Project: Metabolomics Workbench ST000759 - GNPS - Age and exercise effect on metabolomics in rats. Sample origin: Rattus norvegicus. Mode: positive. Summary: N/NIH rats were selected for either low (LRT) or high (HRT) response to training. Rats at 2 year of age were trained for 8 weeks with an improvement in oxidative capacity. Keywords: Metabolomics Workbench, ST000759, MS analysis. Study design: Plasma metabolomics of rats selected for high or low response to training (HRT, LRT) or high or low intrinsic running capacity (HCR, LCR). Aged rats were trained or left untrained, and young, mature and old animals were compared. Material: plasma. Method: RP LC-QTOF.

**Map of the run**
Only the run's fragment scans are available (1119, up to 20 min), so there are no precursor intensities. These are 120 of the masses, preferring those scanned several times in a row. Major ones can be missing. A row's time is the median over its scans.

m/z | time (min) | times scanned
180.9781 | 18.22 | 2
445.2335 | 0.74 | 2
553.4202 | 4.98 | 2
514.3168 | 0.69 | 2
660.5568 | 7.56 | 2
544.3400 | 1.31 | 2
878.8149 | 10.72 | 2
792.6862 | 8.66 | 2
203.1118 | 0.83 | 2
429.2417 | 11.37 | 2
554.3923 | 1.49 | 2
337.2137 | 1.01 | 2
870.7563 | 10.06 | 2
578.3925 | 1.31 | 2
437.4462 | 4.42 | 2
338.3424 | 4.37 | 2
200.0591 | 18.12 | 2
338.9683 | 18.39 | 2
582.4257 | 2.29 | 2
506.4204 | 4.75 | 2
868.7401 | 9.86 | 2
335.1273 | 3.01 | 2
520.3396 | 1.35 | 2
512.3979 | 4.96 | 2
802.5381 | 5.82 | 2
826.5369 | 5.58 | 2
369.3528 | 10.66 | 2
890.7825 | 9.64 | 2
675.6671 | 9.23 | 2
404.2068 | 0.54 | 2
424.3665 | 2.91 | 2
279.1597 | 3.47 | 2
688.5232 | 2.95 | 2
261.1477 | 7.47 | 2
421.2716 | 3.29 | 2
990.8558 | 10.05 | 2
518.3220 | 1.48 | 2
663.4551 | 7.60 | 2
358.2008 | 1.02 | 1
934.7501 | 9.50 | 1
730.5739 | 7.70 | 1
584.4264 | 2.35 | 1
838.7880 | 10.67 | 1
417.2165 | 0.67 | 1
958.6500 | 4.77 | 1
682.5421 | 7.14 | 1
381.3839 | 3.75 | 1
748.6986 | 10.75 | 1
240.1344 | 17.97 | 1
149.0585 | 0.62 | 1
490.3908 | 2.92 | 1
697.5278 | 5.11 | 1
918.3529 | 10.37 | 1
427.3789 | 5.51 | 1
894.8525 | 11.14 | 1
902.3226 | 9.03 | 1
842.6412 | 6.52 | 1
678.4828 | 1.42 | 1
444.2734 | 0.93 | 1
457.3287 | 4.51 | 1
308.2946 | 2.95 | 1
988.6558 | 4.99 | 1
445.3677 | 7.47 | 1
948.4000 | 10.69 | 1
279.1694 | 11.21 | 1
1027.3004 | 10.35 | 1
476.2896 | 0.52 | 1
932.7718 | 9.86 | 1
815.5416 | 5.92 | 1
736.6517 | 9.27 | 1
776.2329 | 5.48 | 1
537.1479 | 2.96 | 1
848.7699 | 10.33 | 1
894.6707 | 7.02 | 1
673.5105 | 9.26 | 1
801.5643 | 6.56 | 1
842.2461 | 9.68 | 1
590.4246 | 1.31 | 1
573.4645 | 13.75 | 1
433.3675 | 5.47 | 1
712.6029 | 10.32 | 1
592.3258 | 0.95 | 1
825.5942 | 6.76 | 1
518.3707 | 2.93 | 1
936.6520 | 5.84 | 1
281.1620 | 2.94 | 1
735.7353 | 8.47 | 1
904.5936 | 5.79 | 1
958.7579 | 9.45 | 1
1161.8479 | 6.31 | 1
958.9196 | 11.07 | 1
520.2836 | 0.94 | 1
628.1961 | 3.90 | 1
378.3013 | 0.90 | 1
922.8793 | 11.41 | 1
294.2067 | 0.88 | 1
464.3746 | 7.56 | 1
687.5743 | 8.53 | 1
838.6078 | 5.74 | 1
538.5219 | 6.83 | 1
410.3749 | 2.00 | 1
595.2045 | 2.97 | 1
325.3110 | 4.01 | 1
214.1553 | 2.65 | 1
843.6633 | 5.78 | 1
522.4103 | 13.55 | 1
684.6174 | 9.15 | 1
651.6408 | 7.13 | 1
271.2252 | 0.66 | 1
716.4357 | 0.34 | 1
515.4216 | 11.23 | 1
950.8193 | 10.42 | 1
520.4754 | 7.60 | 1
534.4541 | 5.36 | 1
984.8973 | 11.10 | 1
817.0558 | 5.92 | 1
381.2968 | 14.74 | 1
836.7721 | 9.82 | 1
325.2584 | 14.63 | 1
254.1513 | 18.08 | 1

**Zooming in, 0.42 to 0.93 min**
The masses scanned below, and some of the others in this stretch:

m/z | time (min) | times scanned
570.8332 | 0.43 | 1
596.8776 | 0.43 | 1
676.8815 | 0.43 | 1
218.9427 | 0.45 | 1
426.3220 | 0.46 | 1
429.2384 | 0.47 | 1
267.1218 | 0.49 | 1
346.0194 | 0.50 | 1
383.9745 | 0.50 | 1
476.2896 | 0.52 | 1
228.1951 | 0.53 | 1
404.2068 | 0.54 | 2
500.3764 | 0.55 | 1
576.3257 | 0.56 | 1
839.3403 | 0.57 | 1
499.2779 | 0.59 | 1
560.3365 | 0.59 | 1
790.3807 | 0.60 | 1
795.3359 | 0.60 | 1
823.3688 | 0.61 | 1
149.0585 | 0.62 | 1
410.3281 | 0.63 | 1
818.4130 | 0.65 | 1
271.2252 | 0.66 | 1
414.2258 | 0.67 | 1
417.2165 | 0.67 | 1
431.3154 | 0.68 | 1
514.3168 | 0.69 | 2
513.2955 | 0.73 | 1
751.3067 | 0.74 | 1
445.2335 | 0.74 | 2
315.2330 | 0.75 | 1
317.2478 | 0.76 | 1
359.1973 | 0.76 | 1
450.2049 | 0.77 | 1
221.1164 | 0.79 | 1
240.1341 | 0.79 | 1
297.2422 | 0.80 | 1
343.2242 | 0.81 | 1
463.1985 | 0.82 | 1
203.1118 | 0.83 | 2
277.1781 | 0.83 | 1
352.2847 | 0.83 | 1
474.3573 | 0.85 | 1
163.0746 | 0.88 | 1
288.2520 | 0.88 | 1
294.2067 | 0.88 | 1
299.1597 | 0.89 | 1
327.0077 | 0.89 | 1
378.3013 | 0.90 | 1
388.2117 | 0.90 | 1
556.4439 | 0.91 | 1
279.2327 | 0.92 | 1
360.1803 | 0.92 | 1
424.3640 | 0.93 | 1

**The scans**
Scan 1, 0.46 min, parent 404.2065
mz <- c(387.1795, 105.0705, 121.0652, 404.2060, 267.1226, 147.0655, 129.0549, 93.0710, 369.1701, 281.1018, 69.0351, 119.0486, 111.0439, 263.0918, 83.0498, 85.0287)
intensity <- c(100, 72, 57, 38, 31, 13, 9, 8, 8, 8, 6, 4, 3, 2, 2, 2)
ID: Ion C22H30NO6+, likely [M+NH4]+ of C22H26O6; structure open.
Peak formulas, by exact mass:
  93.0710: C7H9+
  105.0705: C8H9+
  119.0486: C8H7O+
  121.0652: C8H9O+
  129.0549: C6H9O3+
  147.0655: C6H11O4+
  267.1226: C14H19O5+
  281.1018: C14H17O6+
  369.1701: C22H25O5+ (loss of H2O + NH3)
  387.1795: C22H27O6+ (loss of NH3)
  404.2060: C22H30NO6+ (precursor)
Chance of each structure for C22H26O6 [M+NH4]+:
  Cc1ccc(C2OC3COC(c4ccc(C)cc4)OC3C(C(O)CO)O2)cc1: 47%
  Cc1cccc(C2OC3COC(c4cccc(C)c4)OC3C(C(O)CO)O2)c1: 6%
  Cc1ccccc1C1OC2COC(c3ccccc3C)OC2C(C(O)CO)O1: 5%
  Cc1ccc(C2OCC(C3OC(c4ccc(C)cc4)OC3C(O)CO)O2)cc1: 4%
  something else: 38%

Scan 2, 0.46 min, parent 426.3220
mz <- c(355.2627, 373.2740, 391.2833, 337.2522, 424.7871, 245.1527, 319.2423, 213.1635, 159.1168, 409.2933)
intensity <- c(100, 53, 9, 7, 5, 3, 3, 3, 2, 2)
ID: C24H40O5, seen as [M+NH4]+. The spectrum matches cholic acid, C(CC(=O)O)C(C)C1CCC2C3C(O)CC4CC(O)CCC4(C)C3CC(O)C12C (MSI level 2).
Peak formulas, by exact mass:
  159.1168: C12H15+
  213.1635: C16H21+
  337.2522: C24H33O+
  355.2627: C24H35O2+
  373.2740: C24H37O3+ (loss of 2 H2O + NH3)
  391.2833: C24H39O4+ (loss of H2O + NH3)

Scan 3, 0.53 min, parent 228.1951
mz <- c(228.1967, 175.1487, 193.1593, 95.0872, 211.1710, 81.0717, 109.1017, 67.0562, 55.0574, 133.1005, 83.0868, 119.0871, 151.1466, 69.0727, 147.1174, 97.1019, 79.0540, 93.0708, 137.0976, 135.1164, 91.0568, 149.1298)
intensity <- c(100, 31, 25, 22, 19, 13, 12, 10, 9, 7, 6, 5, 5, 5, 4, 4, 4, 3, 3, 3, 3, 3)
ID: The ion is C13H26NO2+. Class: Fatty Acyls.
Peak formulas, by exact mass:
  79.0540: C6H7+
  93.0708: C7H9+
  97.1019: C7H13+
  109.1017: C8H13+
  133.1005: C10H13+
  135.1164: C10H15+
  147.1174: C11H15+
  175.1487: C13H19+ (loss of 2 H2O + NH3)
  193.1593: C13H21O+ (loss of H2O + NH3)
  211.1710: C13H23O2+ (loss of NH3)
  228.1967: C13H26NO2+ (precursor)

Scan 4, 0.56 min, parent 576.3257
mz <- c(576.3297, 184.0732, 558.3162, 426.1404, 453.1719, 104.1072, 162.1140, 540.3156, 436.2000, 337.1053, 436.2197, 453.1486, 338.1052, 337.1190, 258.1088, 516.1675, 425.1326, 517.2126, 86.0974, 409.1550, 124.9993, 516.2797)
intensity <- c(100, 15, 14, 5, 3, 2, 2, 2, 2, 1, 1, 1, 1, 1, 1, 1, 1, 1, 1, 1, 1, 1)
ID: Mass differences fit H2O to 558.3162. Fragments with one fitting formula: 104.1072 C5H14NO+, 86.0974 C5H12N+. Often a marker: 104.1072 (choline); isomers are possible.

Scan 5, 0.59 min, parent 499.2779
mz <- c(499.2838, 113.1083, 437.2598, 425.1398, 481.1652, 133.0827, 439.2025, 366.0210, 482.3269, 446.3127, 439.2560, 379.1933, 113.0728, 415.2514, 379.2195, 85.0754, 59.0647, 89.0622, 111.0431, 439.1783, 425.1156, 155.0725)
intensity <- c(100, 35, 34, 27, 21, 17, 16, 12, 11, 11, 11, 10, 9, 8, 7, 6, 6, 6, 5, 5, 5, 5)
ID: Mass differences fit C2H4O2 to 439.2560. Fragments with one fitting formula: 113.1083 C6H13N2+, 85.0754 C4H9N2+.

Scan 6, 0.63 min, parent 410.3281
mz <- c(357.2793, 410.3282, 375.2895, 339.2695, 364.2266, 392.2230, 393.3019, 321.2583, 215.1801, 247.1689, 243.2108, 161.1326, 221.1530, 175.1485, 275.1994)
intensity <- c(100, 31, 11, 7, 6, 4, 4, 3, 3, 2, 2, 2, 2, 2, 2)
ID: ChenoDeoxyCholic acid, CC(CCC(=O)O)C1CCC2C3C(O)CC4CC(O)CCC4(C)C3CCC12C or a close isomer (C24H40O4, [M+NH4]+). Class: Steroids and steroid derivatives.
Peak formulas, by exact mass:
  339.2695: C24H35O+
  357.2793: C24H37O2+ (loss of 2 H2O + NH3)
  375.2895: C24H39O3+ (loss of H2O + NH3)
  410.3282: C24H44NO4+ (precursor)

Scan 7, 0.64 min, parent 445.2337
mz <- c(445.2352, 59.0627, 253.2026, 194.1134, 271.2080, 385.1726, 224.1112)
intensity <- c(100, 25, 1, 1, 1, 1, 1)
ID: The ion is C24H33N2O6+. This ion alone may not settle the call.

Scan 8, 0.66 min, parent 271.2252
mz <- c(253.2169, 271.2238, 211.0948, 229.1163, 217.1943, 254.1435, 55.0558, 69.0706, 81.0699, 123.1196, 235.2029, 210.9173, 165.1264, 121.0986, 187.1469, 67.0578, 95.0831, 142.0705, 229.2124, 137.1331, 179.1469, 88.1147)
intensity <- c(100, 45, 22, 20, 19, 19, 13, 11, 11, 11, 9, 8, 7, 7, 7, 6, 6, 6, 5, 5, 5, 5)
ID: Ion C16H31O3+, likely [M+H]+ of C16H30O3; structure open. This scan alone may not settle the call.
Peak formulas, by exact mass:
  69.0706: C5H9+
  81.0699: C6H9+
  137.1331: C10H17+
  217.1943: C16H25+ (loss of 3 H2O)
  253.2169: C16H29O2+ (loss of H2O)
Chance of each structure for C16H30O3 [M+H]+:
  8-Oxohexadecanoic acid, CCCCCCCCC(=O)CCCCCCC(=O)O: 8%
  4-keto palmitic acid, CCCCCCCCCCCCC(=O)CCC(=O)O: 5%
  9-Oxohexadecanoic acid, CCCCCCCC(=O)CCCCCCCC(=O)O: 3%
  something else: 84%

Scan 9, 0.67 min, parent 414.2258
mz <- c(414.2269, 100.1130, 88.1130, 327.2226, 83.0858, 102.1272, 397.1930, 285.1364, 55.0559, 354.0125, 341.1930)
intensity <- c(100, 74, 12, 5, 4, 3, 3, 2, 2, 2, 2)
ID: Fragments with one fitting formula: 100.1130 C6H14N+, 88.1130 C5H14N+, 83.0858 C6H11+.

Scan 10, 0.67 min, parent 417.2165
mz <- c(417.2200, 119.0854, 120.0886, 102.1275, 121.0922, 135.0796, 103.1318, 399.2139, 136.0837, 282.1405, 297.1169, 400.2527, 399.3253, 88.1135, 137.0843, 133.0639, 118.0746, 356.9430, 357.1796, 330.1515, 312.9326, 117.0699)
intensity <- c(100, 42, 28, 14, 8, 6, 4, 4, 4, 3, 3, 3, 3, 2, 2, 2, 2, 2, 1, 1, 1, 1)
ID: Candidate ion formulas, none certain: C26H29N2O3+, score 0.08. Fragments with one fitting formula: 119.0854 C9H11+, 102.1275 C6H16N+.

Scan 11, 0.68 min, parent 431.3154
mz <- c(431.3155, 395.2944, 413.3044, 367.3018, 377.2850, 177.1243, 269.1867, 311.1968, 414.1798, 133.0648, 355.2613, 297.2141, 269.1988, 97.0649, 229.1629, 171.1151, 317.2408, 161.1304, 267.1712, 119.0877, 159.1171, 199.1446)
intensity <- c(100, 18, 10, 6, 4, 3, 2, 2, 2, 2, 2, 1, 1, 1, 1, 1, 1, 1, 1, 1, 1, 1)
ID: Likely CC(CCCC(C)C1CCC2C3C(O)CC4=CC(=O)CCC4(C)C3CCC12C)C(=O)O (C27H42O4, [M+H]+).
Peak formulas, by exact mass:
  97.0649: C6H9O+
  133.0648: C9H9O+
  159.1171: C12H15+
  355.2613: C24H35O2+ (loss of C3H8O2)
  367.3018: C26H39O+ (loss of CH2O2 + H2O)
  377.2850: C27H37O+ (loss of 3 H2O)
  395.2944: C27H39O2+ (loss of 2 H2O)
  413.3044: C27H41O3+ (loss of H2O)
  431.3155: C27H43O4+ (precursor)
Chance of each structure for C27H42O4 [M+H]+:
  CC(CCCC(C)C1CCC2C3C(O)CC4=CC(=O)CCC4(C)C3CCC12C)C(=O)O: 81%
  CC(CCCC(C)C1C(O)CC2C3CC=C4CC(=O)CCC4(C)C3CCC21C)C(=O)O: 3%
  something else: 16%

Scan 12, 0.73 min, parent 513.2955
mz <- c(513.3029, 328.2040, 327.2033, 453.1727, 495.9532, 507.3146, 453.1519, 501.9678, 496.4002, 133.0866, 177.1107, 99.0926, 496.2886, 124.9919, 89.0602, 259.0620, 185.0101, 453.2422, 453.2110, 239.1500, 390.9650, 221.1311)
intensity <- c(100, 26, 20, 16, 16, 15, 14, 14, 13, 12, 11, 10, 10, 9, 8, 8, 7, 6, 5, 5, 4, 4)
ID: Fragments with one fitting formula: 133.0866 C6H13O3+, 99.0926 C5H11N2+, 89.0602 C4H9O2+. Often a marker: 133.0866 (polyethylene glycol unit), 89.0602 (polyethylene glycol unit); isomers are possible.

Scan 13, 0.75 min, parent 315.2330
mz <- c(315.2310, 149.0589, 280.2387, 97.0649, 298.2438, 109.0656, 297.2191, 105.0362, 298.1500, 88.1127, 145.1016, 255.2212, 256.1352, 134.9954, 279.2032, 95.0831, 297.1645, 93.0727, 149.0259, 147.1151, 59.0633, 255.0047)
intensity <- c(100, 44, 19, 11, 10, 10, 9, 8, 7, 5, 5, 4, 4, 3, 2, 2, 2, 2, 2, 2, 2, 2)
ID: [M+H]+ of C21H30O2; best candidate, uncertain: progesterone, CC(=O)C1CCC2C3CCC4=CC(=O)CCC4(C)C3CCC12C.
Peak formulas, by exact mass:
  97.0649: C6H9O+
  109.0656: C7H9O+
  145.1016: C11H13+
  149.0589: C9H9O2+
  315.2310: C21H31O2+ (precursor)
Chance of each structure for C21H30O2 [M+H]+:
  progesterone, CC(=O)C1CCC2C3CCC4=CC(=O)CCC4(C)C3CCC12C: 57%
  something else: 43%

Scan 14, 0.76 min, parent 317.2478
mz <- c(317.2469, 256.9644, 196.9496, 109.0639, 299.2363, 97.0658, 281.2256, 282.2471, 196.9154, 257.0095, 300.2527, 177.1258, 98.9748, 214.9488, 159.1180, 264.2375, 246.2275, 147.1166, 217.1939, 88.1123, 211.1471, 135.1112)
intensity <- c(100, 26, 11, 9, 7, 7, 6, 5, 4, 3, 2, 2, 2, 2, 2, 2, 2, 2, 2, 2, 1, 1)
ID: The ion is C21H33O2+. This scan alone may not settle the call.

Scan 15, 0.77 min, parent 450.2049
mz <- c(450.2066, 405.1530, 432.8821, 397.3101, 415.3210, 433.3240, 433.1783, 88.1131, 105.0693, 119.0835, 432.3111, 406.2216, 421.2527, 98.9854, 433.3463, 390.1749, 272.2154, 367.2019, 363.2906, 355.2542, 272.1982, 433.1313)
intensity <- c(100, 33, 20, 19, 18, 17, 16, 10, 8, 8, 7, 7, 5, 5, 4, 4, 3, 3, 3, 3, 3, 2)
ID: Mass differences fit NH3 to 433.1783. Fragments with one fitting formula: 88.1131 C5H14N+.

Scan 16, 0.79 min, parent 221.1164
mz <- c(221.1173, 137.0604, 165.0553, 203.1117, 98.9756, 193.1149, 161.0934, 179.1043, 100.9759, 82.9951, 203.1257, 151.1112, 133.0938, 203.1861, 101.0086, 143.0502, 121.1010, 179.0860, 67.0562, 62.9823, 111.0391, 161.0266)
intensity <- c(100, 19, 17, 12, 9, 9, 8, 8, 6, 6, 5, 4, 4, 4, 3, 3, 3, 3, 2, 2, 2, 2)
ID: Ion formula probably C13H17O3+. This scan alone may not settle the call.

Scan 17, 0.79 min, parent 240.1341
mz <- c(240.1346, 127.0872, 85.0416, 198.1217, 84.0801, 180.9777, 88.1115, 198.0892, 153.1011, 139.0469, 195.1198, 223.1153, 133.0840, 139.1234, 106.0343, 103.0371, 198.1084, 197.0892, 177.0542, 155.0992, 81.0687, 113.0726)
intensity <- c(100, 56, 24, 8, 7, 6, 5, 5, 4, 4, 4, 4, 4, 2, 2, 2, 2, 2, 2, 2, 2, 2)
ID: Fragments with one fitting formula: 127.0872 C6H11N2O+, 88.1115 C5H14N+, 84.0801 C5H10N+.

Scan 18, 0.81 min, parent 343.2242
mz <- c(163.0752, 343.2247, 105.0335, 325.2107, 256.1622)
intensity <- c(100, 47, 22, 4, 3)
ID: [M+Na]+ of C20H32O3; best candidate, uncertain: Grindelic acid, CC1=CCC2C(C)(C)CCCC2(C)C12CCC(C)(CC(=O)O)O2. This scan alone may not settle the call.
Peak formulas, by exact mass:
  105.0335: C7H5O+
  163.0752: C10H11O2+
  343.2247: C20H32NaO3+ (precursor)
Chance of each structure for C20H32O3 [M+Na]+:
  Grindelic acid, CC1=CCC2C(C)(C)CCCC2(C)C12CCC(C)(CC(=O)O)O2: 52%
  something else: 48%

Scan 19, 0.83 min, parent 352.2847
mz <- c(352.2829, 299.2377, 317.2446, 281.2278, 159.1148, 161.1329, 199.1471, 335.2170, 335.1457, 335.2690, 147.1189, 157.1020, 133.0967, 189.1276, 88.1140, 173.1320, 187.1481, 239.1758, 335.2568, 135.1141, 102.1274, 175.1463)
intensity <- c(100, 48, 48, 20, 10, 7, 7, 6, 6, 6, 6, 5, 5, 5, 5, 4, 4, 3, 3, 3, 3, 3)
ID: The ion is C21H38NO3+. This scan alone may not settle the call.

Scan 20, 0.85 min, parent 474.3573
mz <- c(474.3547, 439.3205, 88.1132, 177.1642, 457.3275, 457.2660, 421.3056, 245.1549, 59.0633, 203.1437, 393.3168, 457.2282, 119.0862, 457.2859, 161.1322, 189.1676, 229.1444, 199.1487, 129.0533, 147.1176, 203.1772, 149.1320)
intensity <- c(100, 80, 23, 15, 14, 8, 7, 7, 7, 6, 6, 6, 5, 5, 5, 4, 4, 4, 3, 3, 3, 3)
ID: Ion formula probably C29H48NO4+. This scan alone may not settle the call.
Peak formulas, by exact mass:
  88.1132: C5H14N+
  119.0862: C9H11+
  147.1176: C11H15+
  161.1322: C12H17+
  177.1642: C13H21+
  199.1487: C15H19+
  203.1437: C14H19O+
  229.1444: C12H21O4+
  245.1549: C16H21O2+
  393.3168: C28H41O+
  439.3205: C29H43O3+ (loss of H2O + NH3)
  474.3547: C29H48NO4+ (precursor)

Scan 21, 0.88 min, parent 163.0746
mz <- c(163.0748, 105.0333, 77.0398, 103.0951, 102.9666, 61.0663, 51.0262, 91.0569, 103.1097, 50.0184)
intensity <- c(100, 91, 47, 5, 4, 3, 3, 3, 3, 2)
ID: Candidate ion formulas, none certain: C10H11O2+, score 0.75. Under C10H11O2+: fragments: 105.0333 C7H5O+, 77.0398 C6H5+.

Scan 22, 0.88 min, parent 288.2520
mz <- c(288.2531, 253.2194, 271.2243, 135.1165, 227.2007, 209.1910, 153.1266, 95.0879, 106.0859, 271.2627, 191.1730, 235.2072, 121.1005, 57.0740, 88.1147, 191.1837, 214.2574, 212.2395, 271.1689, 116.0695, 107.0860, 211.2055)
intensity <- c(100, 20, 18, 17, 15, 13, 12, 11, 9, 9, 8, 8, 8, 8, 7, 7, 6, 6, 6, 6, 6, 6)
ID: Ion formula probably C16H34NO3+. This scan alone may not settle the call.

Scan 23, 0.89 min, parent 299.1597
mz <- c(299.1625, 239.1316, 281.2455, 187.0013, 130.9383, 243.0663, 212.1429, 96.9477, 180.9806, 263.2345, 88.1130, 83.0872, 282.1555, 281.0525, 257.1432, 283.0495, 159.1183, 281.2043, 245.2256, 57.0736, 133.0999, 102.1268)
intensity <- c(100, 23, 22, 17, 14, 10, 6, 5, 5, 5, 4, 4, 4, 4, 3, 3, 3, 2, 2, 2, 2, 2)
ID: Fragments with one fitting formula: 102.1268 C6H16N+, 88.1130 C5H14N+.

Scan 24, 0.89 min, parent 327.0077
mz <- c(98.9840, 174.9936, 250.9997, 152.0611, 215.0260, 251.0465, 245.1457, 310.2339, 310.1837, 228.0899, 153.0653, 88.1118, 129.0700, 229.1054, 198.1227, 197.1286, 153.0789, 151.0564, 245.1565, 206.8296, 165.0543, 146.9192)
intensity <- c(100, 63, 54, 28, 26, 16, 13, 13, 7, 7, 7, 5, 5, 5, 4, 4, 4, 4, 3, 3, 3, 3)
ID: Ion formula probably C9H19Cl3O4P+. This spectrum alone may not be enough to confirm it.

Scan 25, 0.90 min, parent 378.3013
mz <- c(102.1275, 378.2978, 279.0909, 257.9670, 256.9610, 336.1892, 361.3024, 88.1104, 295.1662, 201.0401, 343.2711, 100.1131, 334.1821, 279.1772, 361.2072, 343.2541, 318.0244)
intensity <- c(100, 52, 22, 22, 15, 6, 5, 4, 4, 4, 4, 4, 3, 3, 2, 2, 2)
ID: Candidate ion formulas, none certain: C23H40NO3+, score 0.13. Fragments with one fitting formula: 102.1275 C6H16N+.

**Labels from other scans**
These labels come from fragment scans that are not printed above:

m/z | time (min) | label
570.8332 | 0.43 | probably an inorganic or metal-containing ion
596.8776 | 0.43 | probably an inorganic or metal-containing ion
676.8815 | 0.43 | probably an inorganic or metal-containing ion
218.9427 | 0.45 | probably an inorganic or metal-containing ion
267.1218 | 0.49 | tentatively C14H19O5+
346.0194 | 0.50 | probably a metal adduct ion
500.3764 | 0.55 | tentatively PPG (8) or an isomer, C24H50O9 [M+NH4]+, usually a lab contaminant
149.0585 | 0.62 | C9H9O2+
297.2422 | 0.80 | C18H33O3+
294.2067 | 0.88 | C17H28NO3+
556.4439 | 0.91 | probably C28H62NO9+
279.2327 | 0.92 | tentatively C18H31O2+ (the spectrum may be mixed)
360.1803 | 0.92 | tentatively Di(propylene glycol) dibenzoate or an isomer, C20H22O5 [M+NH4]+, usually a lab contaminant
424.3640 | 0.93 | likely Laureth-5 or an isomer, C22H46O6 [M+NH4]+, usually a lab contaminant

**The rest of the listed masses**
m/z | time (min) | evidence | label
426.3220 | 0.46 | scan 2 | putatively cholic acid, C24H40O5 [M+NH4]+
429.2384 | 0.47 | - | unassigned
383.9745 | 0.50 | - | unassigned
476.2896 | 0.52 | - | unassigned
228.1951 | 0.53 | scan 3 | C13H26NO2+
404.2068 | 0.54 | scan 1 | probably C22H26O6 [M+NH4]+
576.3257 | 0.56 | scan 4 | unassigned
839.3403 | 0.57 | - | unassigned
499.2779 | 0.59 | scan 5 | unassigned
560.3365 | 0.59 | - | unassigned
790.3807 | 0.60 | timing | probably [2M+NH4]+ of the molecule that gives 404.2068 (C22H26O6)
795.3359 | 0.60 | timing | probably [2M+Na]+ of the molecule that gives 404.2068 (C22H26O6)
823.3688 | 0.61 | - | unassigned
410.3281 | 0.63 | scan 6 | ChenoDeoxyCholic acid or an isomer, C24H40O4 [M+NH4]+
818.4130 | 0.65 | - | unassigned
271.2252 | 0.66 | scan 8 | probably C16H30O3 [M+H]+
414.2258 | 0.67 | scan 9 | unassigned
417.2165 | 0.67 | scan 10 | unassigned
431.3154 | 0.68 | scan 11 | likely CC(CCCC(C)C1CCC2C3C(O)CC4=CC(=O)CCC4(C)C3CCC12C)C(=O)O, C27H42O4 [M+H]+
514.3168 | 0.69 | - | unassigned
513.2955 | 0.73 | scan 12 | unassigned
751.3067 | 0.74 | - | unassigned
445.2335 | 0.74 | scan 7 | probably C24H33N2O6+
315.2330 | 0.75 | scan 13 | tentatively progesterone, C21H30O2 [M+H]+
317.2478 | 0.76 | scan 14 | probably C21H33O2+
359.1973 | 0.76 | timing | probably [M+2Na-H]+ of the molecule that gives 315.2330 (tentatively progesterone)
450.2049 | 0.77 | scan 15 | unassigned
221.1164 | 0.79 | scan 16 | tentatively C13H17O3+
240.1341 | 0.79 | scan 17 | unassigned
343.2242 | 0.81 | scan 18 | tentatively Grindelic acid, C20H32O3 [M+Na]+
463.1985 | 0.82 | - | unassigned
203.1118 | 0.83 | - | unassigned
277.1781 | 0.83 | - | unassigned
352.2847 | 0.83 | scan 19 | probably C21H38NO3+
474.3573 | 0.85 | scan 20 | tentatively C29H48NO4+
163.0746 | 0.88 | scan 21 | unassigned
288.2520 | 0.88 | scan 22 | tentatively C16H34NO3+
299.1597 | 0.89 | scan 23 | unassigned
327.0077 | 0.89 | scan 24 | tentatively C9H19Cl3O4P+
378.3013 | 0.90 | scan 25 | unassigned
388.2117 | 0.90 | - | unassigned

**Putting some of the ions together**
- At 0.54 min, 3 masses probably come from one molecule, C22H26O6: 404.2068 [M+NH4]+, 795.3359 [2M+Na]+ and 790.3807 [2M+NH4]+.
- At 0.75 min, 2 masses probably come from one molecule, tentatively progesterone (C21H30O2): 315.2330 [M+H]+ and 359.1973 [M+2Na-H]+.